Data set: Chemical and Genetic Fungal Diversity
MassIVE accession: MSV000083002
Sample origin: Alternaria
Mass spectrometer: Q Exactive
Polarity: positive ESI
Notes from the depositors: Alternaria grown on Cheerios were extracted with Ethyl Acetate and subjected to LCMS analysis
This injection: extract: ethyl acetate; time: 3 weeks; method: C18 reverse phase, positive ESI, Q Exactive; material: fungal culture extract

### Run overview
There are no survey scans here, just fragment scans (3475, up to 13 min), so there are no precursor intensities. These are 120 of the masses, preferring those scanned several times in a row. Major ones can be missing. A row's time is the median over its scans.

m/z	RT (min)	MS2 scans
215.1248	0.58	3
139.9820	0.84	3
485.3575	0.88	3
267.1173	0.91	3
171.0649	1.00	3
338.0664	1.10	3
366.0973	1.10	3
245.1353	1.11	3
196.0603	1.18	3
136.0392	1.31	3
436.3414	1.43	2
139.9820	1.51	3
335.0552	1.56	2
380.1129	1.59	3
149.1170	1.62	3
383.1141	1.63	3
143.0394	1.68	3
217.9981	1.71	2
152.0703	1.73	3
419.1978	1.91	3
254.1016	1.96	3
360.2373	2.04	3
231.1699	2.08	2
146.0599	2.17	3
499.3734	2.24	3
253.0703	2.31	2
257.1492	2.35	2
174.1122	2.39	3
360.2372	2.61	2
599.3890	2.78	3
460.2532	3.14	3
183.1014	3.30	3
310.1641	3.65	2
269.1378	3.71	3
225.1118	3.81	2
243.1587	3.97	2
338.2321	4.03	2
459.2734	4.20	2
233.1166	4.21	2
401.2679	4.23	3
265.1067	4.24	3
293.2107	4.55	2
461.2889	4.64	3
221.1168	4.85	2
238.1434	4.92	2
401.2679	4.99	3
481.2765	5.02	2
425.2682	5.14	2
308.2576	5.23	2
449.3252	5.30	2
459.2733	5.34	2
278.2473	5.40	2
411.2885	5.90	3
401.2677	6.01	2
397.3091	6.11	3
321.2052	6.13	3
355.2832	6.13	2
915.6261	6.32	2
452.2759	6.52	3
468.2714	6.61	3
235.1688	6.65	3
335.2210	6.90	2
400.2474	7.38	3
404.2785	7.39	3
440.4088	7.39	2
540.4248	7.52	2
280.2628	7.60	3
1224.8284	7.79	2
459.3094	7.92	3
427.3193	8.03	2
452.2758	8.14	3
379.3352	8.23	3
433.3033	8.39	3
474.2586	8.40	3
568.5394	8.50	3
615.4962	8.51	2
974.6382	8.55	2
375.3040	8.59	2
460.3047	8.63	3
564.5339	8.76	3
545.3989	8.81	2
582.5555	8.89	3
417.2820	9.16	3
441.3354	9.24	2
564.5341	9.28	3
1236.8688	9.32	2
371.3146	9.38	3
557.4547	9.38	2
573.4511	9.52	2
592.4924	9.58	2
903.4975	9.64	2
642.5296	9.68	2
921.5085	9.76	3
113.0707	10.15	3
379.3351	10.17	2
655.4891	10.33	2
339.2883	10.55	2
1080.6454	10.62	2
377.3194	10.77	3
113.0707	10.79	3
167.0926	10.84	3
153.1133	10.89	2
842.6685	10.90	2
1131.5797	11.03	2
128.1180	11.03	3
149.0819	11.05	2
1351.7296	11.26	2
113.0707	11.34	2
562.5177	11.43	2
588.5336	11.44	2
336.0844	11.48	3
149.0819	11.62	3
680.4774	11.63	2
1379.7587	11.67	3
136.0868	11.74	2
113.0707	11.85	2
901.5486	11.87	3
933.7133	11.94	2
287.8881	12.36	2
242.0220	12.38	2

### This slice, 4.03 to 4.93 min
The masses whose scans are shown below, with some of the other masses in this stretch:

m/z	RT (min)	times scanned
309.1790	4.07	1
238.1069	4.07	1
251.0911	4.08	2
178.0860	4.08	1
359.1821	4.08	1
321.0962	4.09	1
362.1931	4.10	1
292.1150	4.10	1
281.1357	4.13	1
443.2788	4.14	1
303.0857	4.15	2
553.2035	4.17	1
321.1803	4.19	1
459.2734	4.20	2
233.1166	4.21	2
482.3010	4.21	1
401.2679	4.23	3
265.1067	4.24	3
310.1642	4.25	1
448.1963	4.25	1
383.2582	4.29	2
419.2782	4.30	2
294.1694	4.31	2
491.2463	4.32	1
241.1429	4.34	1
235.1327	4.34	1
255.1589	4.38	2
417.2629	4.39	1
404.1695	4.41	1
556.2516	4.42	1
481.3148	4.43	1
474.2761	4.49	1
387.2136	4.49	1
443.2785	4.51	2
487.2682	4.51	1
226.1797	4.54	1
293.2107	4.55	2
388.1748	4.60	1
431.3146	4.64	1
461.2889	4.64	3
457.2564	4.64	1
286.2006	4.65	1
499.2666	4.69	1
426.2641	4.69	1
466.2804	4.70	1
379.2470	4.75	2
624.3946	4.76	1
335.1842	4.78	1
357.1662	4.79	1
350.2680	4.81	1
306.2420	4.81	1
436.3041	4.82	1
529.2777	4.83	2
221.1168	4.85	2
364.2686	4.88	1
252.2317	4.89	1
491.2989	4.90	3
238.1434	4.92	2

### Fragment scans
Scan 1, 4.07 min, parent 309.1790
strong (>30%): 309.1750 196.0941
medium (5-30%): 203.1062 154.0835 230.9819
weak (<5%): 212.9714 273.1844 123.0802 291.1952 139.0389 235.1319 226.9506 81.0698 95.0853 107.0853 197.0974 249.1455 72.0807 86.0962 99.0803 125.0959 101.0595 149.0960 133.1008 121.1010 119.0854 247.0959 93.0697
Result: Fragments with one fitting formula: 139.0389 C7H7O3+, 123.0802 C8H11O+, 107.0853 C8H11+, 95.0853 C7H11+, 81.0698 C6H9+.

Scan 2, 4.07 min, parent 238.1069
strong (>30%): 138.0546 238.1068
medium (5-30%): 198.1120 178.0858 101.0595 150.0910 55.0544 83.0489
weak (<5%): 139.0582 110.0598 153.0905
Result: C12H16NO4+; most likely C12H16NO4 as [M]+. No structure assigned.
Chance of each structure for C12H16NO4 [M]+:
12% COC(=O)c1ccc[n+](CCCCC(=O)O)c1 (in silico)
88% other
Peak formulas, by exact mass:
238.1068: precursor
178.0858: C10H12NO2+
150.0910: C9H12NO+
138.0546: C7H8NO2+
101.0595: C5H9O2+
83.0489: C5H7O+
55.0544: C4H7+

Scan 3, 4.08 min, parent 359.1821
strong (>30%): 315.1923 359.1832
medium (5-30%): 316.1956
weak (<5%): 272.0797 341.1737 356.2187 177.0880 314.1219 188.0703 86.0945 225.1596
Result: C19H28NaO5+; most likely C19H28O5 as [M+Na]+. No structure assigned.
Peak formulas, by exact mass:
359.1832: precursor
315.1923: C18H28NaO3+

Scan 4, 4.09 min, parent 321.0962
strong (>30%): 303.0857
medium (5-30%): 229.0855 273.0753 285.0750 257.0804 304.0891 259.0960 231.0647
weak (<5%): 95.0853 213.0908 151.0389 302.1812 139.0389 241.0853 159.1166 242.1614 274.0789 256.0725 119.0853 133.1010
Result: [M+H]+ of C16H16O7; a weak lead is barceloneic acid A, COc1cc(O)c(Oc2cc(C)cc(O)c2C(=O)O)c(CO)c1 or something close to it.
Peak formulas, by exact mass:
303.0857: C16H15O6+
285.0750: C16H13O5+
273.0753: C15H13O5+
259.0960: C15H15O4+
257.0804: C15H13O4+
231.0647: C13H11O4+
229.0855: C14H13O3+

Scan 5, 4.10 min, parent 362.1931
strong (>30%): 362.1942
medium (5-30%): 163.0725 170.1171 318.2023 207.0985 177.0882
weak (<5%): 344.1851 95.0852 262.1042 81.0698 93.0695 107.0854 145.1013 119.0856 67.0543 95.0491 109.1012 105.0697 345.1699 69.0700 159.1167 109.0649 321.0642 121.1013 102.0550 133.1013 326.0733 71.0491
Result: Best ion formula, uncertain: C18H29NNaO5+.
Peak formulas, by exact mass:
362.1942: precursor
318.2023: C17H29NNaO3+
262.1042: C12H17NNaO4+
207.0985: C10H16NaO3+
177.0882: C9H14NaO2+
170.1171: C9H16NO2+
163.0725: C8H12NaO2+
159.1167: C12H15+
145.1013: C11H13+
133.1013: C10H13+
119.0856: C9H11+
109.1012: C8H13+
109.0649: C7H9O+
107.0854: C8H11+
105.0697: C8H9+
102.0550: C4H8NO2+
95.0852: C7H11+
95.0491: C6H7O+
93.0695: C7H9+
81.0698: C6H9+
71.0491: C4H7O+
69.0700: C5H9+
67.0543: C5H7+

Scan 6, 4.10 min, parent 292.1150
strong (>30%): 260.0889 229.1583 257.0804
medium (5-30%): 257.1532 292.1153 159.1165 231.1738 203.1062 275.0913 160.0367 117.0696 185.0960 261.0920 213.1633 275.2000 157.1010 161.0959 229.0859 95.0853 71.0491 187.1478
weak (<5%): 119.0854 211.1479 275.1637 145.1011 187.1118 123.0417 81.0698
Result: C13H19NNaO5+; most likely C13H19NO5 as [M+Na]+. No structure assigned.

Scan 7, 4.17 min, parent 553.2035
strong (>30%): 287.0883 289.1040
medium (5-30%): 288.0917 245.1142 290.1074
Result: C28H34NaO10+; most likely C28H34O10 as [M+Na]+. No structure assigned.
Peak formulas, by exact mass:
289.1040: C14H18NaO5+
287.0883: C14H16NaO5+
245.1142: C13H18NaO3+

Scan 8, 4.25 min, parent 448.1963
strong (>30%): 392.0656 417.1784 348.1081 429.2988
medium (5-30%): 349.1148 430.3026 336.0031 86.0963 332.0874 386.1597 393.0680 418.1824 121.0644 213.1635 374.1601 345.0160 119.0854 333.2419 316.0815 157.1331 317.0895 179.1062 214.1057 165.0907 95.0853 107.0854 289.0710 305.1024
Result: Fragments with one fitting formula: 157.1331 C8H17N2O+, 121.0644 C8H9O+, 119.0854 C9H11+, 107.0854 C8H11+, 95.0853 C7H11+, 86.0963 C5H12N+. Commonly read as 86.0963 (leucine or isoleucine immonium), though other structures fit.

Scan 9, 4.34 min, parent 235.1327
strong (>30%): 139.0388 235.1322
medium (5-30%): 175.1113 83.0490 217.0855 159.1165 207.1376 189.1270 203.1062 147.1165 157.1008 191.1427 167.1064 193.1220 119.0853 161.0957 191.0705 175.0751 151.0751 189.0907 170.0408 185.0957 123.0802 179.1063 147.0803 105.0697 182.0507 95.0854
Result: The ion is C14H19O3+.
Peak formulas, by exact mass:
235.1322: precursor
207.1376: C13H19O2+
203.1062: C13H15O2+
193.1220: C12H17O2+
191.1427: C13H19O+
191.0705: C11H11O3+
189.1270: C13H17O+
189.0907: C12H13O2+
185.0957: C13H13O+
179.1063: C11H15O2+
175.1113: C12H15O+
175.0751: C11H11O2+
167.1064: C10H15O2+
161.0957: C11H13O+
159.1165: C12H15+
157.1008: C12H13+
151.0751: C9H11O2+
147.1165: C11H15+
147.0803: C10H11O+
139.0388: C7H7O3+
123.0802: C8H11O+
119.0853: C9H11+
105.0697: C8H9+
95.0854: C7H11+
83.0490: C5H7O+

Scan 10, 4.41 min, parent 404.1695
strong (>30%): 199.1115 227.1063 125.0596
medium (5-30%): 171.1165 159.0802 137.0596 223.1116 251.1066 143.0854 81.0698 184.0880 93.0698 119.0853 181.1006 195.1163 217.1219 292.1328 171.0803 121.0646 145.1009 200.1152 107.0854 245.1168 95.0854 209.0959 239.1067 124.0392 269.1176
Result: Best ion formula, uncertain: C21H26NO7+. This ion alone may not settle the call.
Peak formulas, by exact mass:
292.1328: C19H18NO2+
269.1176: C17H17O3+
251.1066: C17H15O2+
245.1168: C15H17O3+
239.1067: C16H15O2+
227.1063: C15H15O2+
223.1116: C16H15O+
217.1219: C14H17O2+
209.0959: C15H13O+
199.1115: C14H15O+
195.1163: C15H15+
184.0880: C13H12O+•
181.1006: C14H13+
171.1165: C13H15+
171.0803: C12H11O+
159.0802: C11H11O+
145.1009: C11H13+
143.0854: C11H11+
137.0596: C8H9O2+
125.0596: C7H9O2+
124.0392: C6H6NO2+
121.0646: C8H9O+
119.0853: C9H11+
107.0854: C8H11+
95.0854: C7H11+
93.0698: C7H9+
81.0698: C6H9+

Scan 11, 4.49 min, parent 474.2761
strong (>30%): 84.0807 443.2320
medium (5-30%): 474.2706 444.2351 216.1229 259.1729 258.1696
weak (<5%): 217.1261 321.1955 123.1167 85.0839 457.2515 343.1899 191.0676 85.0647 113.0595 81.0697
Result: Best ion formula, uncertain: C29H36N3O3+.
Peak formulas, by exact mass:
474.2706: precursor
443.2320: C28H31N2O3+
321.1955: C21H25N2O+
123.1167: C9H15+
84.0807: C5H10N+

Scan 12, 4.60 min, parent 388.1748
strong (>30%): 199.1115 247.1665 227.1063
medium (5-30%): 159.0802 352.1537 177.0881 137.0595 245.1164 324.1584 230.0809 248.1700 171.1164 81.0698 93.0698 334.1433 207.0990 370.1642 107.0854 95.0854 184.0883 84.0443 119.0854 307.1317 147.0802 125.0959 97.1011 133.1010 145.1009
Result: C21H26NO6+; most likely C21H25NO6 as [M+H]+. No structure assigned.
Chance of each structure for C21H25NO6 [M+H]+:
19% CC=C(C=C(C)C=CC=CC=C(C)C(=O)C1C(=O)NC2(O)CCOC12)C(=O)O
4% CC=C(C=C(C)C=CC=CC=C(C)C(=O)C12OC1C(C)(O)NC2=O)C(=O)OC (in silico)
77% other
Peak formulas, by exact mass:
370.1642: C21H24NO5+
352.1537: C21H22NO4+
334.1433: C21H20NO3+
324.1584: C20H22NO3+
307.1317: C20H19O3+
245.1164: C15H17O3+
230.0809: C13H12NO3+
227.1063: C15H15O2+
199.1115: C14H15O+
184.0883: C13H12O+•
171.1164: C13H15+
159.0802: C11H11O+
147.0802: C10H11O+
145.1009: C11H13+
137.0595: C8H9O2+
133.1010: C10H13+
125.0959: C8H13O+
119.0854: C9H11+
107.0854: C8H11+
97.1011: C7H13+
95.0854: C7H11+
93.0698: C7H9+
84.0443: C4H6NO+
81.0698: C6H9+

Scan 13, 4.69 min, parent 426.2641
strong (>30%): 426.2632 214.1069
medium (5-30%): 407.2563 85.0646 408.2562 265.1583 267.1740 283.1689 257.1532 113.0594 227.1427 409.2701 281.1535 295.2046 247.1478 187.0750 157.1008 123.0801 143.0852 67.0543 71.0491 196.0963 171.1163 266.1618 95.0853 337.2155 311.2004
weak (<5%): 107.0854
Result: The ion is C26H36NO4+.
Peak formulas, by exact mass:
426.2632: precursor
337.2155: C23H29O2+
311.2004: C21H27O2+
295.2046: C21H27O+
283.1689: C19H23O2+
281.1535: C19H21O2+
267.1740: C19H23O+
265.1583: C19H21O+
257.1532: C17H21O2+
247.1478: C19H19+
227.1427: C16H19O+
214.1069: C10H16NO4+
196.0963: C10H14NO3+
187.0750: C12H11O2+
171.1163: C13H15+
157.1008: C12H13+
143.0852: C11H11+
123.0801: C8H11O+
113.0594: C6H9O2+
107.0854: C8H11+
95.0853: C7H11+
85.0646: C5H9O+
71.0491: C4H7O+
67.0543: C5H7+

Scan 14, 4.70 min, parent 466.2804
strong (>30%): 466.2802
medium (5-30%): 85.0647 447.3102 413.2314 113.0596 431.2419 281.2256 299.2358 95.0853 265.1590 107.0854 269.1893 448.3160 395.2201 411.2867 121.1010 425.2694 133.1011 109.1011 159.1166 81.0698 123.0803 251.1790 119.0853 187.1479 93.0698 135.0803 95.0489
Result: C25H40NO7+; most likely C25H36O7 as [M+NH4]+. No structure assigned.
Peak formulas, by exact mass:
466.2802: precursor
431.2419: C25H35O6+
413.2314: C25H33O5+
395.2201: C25H31O4+
299.2358: C21H31O+
281.2256: C21H29+
269.1893: C19H25O+
251.1790: C19H23+
187.1479: C14H19+
159.1166: C12H15+
135.0803: C9H11O+
133.1011: C10H13+
123.0803: C8H11O+
119.0853: C9H11+
113.0596: C6H9O2+
109.1011: C8H13+
107.0854: C8H11+
95.0853: C7H11+
95.0489: C6H7O+
93.0698: C7H9+
85.0647: C5H9O+
81.0698: C6H9+

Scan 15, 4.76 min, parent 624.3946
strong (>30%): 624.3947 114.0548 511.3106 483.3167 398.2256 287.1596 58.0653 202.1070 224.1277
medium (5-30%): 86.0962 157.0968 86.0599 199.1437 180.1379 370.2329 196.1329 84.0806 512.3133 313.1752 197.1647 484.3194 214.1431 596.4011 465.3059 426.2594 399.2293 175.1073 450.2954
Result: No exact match. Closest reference: Destruxin C, CCC(C)C1NC(=O)C2CCCN2C(=O)C(CC(C)CO)OC(=O)CCNC(=O)C(C)N(C)C(=O)C(C(C)C)N(C)C1=O ([M+H]+ 610.3810), shifted by +14.0157 (+CH2). (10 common, 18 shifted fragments) That gives C31H53N5O8 ([M+H]+). Probably one more CH2 (methylated form or homolog); the site is not known. The link is tentative.
Peak formulas, by exact mass:
624.3947: precursor
511.3106: C25H43N4O7+
483.3167: C24H43N4O6+
465.3059: C24H41N4O5+
426.2594: C21H36N3O6+
370.2329: C18H32N3O5+
313.1752: C15H25N2O5+
287.1596: C13H23N2O5+
224.1277: C12H18NO3+
202.1070: C9H16NO4+
199.1437: C10H19N2O2+
197.1647: C11H21N2O+
196.1329: C11H18NO2+
180.1379: C11H18NO+
175.1073: C7H15N2O3+
157.0968: C7H13N2O2+
114.0548: C5H8NO2+
86.0962: C5H12N+
86.0599: C4H8NO+
84.0806: C5H10N+
58.0653: C3H8N+

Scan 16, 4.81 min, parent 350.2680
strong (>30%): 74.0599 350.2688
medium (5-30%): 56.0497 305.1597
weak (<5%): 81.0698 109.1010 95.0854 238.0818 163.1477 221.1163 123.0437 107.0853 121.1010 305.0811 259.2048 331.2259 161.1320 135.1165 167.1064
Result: The ion is C21H36NO3+.
Peak formulas, by exact mass:
350.2688: precursor
109.1010: C8H13+
81.0698: C6H9+
74.0599: C3H8NO+
56.0497: C3H6N+

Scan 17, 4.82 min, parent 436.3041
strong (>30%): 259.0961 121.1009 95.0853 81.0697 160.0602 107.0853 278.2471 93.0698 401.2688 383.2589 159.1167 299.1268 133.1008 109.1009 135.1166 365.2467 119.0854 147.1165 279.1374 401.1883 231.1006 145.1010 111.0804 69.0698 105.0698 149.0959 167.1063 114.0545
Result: The ion is C25H42NO5+.
Peak formulas, by exact mass:
401.2688: C25H37O4+
365.2467: C25H33O2+
278.2471: C18H32NO+
231.1006: C14H15O3+
167.1063: C10H15O2+
160.0602: C6H10NO4+
159.1167: C12H15+
149.0959: C10H13O+
147.1165: C11H15+
145.1010: C11H13+
135.1166: C10H15+
133.1008: C10H13+
119.0854: C9H11+
111.0804: C7H11O+
109.1009: C8H13+
107.0853: C8H11+
105.0698: C8H9+
95.0853: C7H11+
93.0698: C7H9+
81.0697: C6H9+
69.0698: C5H9+

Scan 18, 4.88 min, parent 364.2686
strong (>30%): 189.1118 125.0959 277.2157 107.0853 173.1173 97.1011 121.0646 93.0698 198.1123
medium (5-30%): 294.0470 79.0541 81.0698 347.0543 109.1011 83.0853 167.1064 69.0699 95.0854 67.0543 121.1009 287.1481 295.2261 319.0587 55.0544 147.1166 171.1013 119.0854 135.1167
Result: The ion is C18H38NO6+.
Peak formulas, by exact mass:
198.1123: C10H16NO3+
189.1118: C9H17O4+
173.1173: C9H17O3+
171.1013: C9H15O3+
167.1064: C10H15O2+
147.1166: C11H15+
135.1167: C10H15+
125.0959: C8H13O+
121.0646: C8H9O+
119.0854: C9H11+
109.1011: C8H13+
107.0853: C8H11+
97.1011: C7H13+
95.0854: C7H11+
93.0698: C7H9+
83.0853: C6H11+
81.0698: C6H9+
79.0541: C6H7+
69.0699: C5H9+
67.0543: C5H7+
55.0544: C4H7+

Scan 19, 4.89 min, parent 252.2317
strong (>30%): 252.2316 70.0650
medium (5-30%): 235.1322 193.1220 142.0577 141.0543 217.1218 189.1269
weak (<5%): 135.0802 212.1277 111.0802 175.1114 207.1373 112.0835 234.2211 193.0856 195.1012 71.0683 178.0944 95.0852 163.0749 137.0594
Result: The ion is C16H30NO+.
Peak formulas, by exact mass:
252.2316: precursor
135.0802: C9H11O+
111.0802: C7H11O+
70.0650: C4H8N+

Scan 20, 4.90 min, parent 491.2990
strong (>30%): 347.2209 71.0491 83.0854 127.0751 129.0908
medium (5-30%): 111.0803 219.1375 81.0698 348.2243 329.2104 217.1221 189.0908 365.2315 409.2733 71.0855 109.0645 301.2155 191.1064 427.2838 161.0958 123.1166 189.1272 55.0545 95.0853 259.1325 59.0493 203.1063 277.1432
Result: Best ion formula, uncertain: C28H43O7+.
Peak formulas, by exact mass:
427.2838: C27H39O4+
409.2733: C27H37O3+
365.2315: C21H33O5+
347.2209: C21H31O4+
329.2104: C21H29O3+
301.2155: C20H29O2+
277.1432: C16H21O4+
259.1325: C16H19O3+
219.1375: C14H19O2+
217.1221: C14H17O2+
203.1063: C13H15O2+
191.1064: C12H15O2+
189.1272: C13H17O+
189.0908: C12H13O2+
161.0958: C11H13O+
129.0908: C7H13O2+
127.0751: C7H11O2+
123.1166: C9H15+
111.0803: C7H11O+
109.0645: C7H9O+
95.0853: C7H11+
83.0854: C6H11+
81.0698: C6H9+
71.0855: C5H11+
71.0491: C4H7O+
59.0493: C3H7O+
55.0545: C4H7+

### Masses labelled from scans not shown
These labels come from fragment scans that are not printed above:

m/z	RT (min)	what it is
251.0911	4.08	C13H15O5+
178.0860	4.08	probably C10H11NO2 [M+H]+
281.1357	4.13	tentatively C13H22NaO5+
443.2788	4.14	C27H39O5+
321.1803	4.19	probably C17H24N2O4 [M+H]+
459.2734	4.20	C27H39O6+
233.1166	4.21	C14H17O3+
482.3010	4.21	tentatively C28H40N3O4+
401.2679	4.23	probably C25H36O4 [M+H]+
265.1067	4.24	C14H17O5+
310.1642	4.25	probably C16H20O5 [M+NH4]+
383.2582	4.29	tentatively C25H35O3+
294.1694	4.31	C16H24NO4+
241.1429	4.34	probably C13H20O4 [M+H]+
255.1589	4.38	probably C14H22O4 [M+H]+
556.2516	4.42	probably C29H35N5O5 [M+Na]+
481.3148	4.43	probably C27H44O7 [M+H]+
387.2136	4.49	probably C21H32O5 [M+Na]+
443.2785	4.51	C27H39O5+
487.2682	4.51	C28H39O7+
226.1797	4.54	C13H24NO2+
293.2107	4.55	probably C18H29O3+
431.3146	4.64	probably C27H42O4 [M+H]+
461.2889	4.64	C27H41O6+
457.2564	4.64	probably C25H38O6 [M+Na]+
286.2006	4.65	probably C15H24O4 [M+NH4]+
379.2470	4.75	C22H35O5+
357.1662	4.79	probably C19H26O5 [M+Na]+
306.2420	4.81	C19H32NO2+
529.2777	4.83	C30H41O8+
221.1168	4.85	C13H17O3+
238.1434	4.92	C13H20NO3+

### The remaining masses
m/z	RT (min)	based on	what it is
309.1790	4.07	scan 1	no label
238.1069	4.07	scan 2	probably C12H16NO4 [M]+
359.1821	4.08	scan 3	probably C19H28O5 [M+Na]+
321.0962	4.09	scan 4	tentatively barceloneic acid A or an isomer, C16H16O7 [M+H]+
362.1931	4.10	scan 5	tentatively C18H29NNaO5+
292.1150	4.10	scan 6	probably C13H19NO5 [M+Na]+
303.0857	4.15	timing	probably [M+H-H2O]+ of the molecule that gives 321.0962 (tentatively barceloneic acid A or an isomer)
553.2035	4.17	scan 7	probably C28H34O10 [M+Na]+
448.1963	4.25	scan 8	no label
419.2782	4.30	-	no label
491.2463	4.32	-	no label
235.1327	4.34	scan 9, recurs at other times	C14H19O3+ (perhaps background, or a peak's tail)
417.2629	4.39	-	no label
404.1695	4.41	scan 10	tentatively C21H26NO7+
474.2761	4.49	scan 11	tentatively C29H36N3O3+
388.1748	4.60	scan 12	probably C21H25NO6 [M+H]+
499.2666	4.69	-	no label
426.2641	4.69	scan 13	C26H36NO4+
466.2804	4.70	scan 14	probably C25H36O7 [M+NH4]+
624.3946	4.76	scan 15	probably C31H53N5O8 [M+H]+
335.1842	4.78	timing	probably [M+H]+ of the molecule that gives 357.1662 (C19H26O5)
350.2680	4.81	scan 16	C21H36NO3+
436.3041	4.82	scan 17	C25H42NO5+
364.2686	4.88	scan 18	C18H38NO6+
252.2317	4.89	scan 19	C16H30NO+
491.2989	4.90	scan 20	tentatively C28H43O7+

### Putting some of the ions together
- At 4.09 min, 2 masses probably come from one molecule, tentatively barceloneic acid A or an isomer (C16H16O7): 321.0962 [M+H]+ and 303.0857 [M+H-H2O]+.
- At 4.79 min, 2 masses probably come from one molecule, C19H26O5: 357.1662 [M+Na]+ and 335.1842 [M+H]+.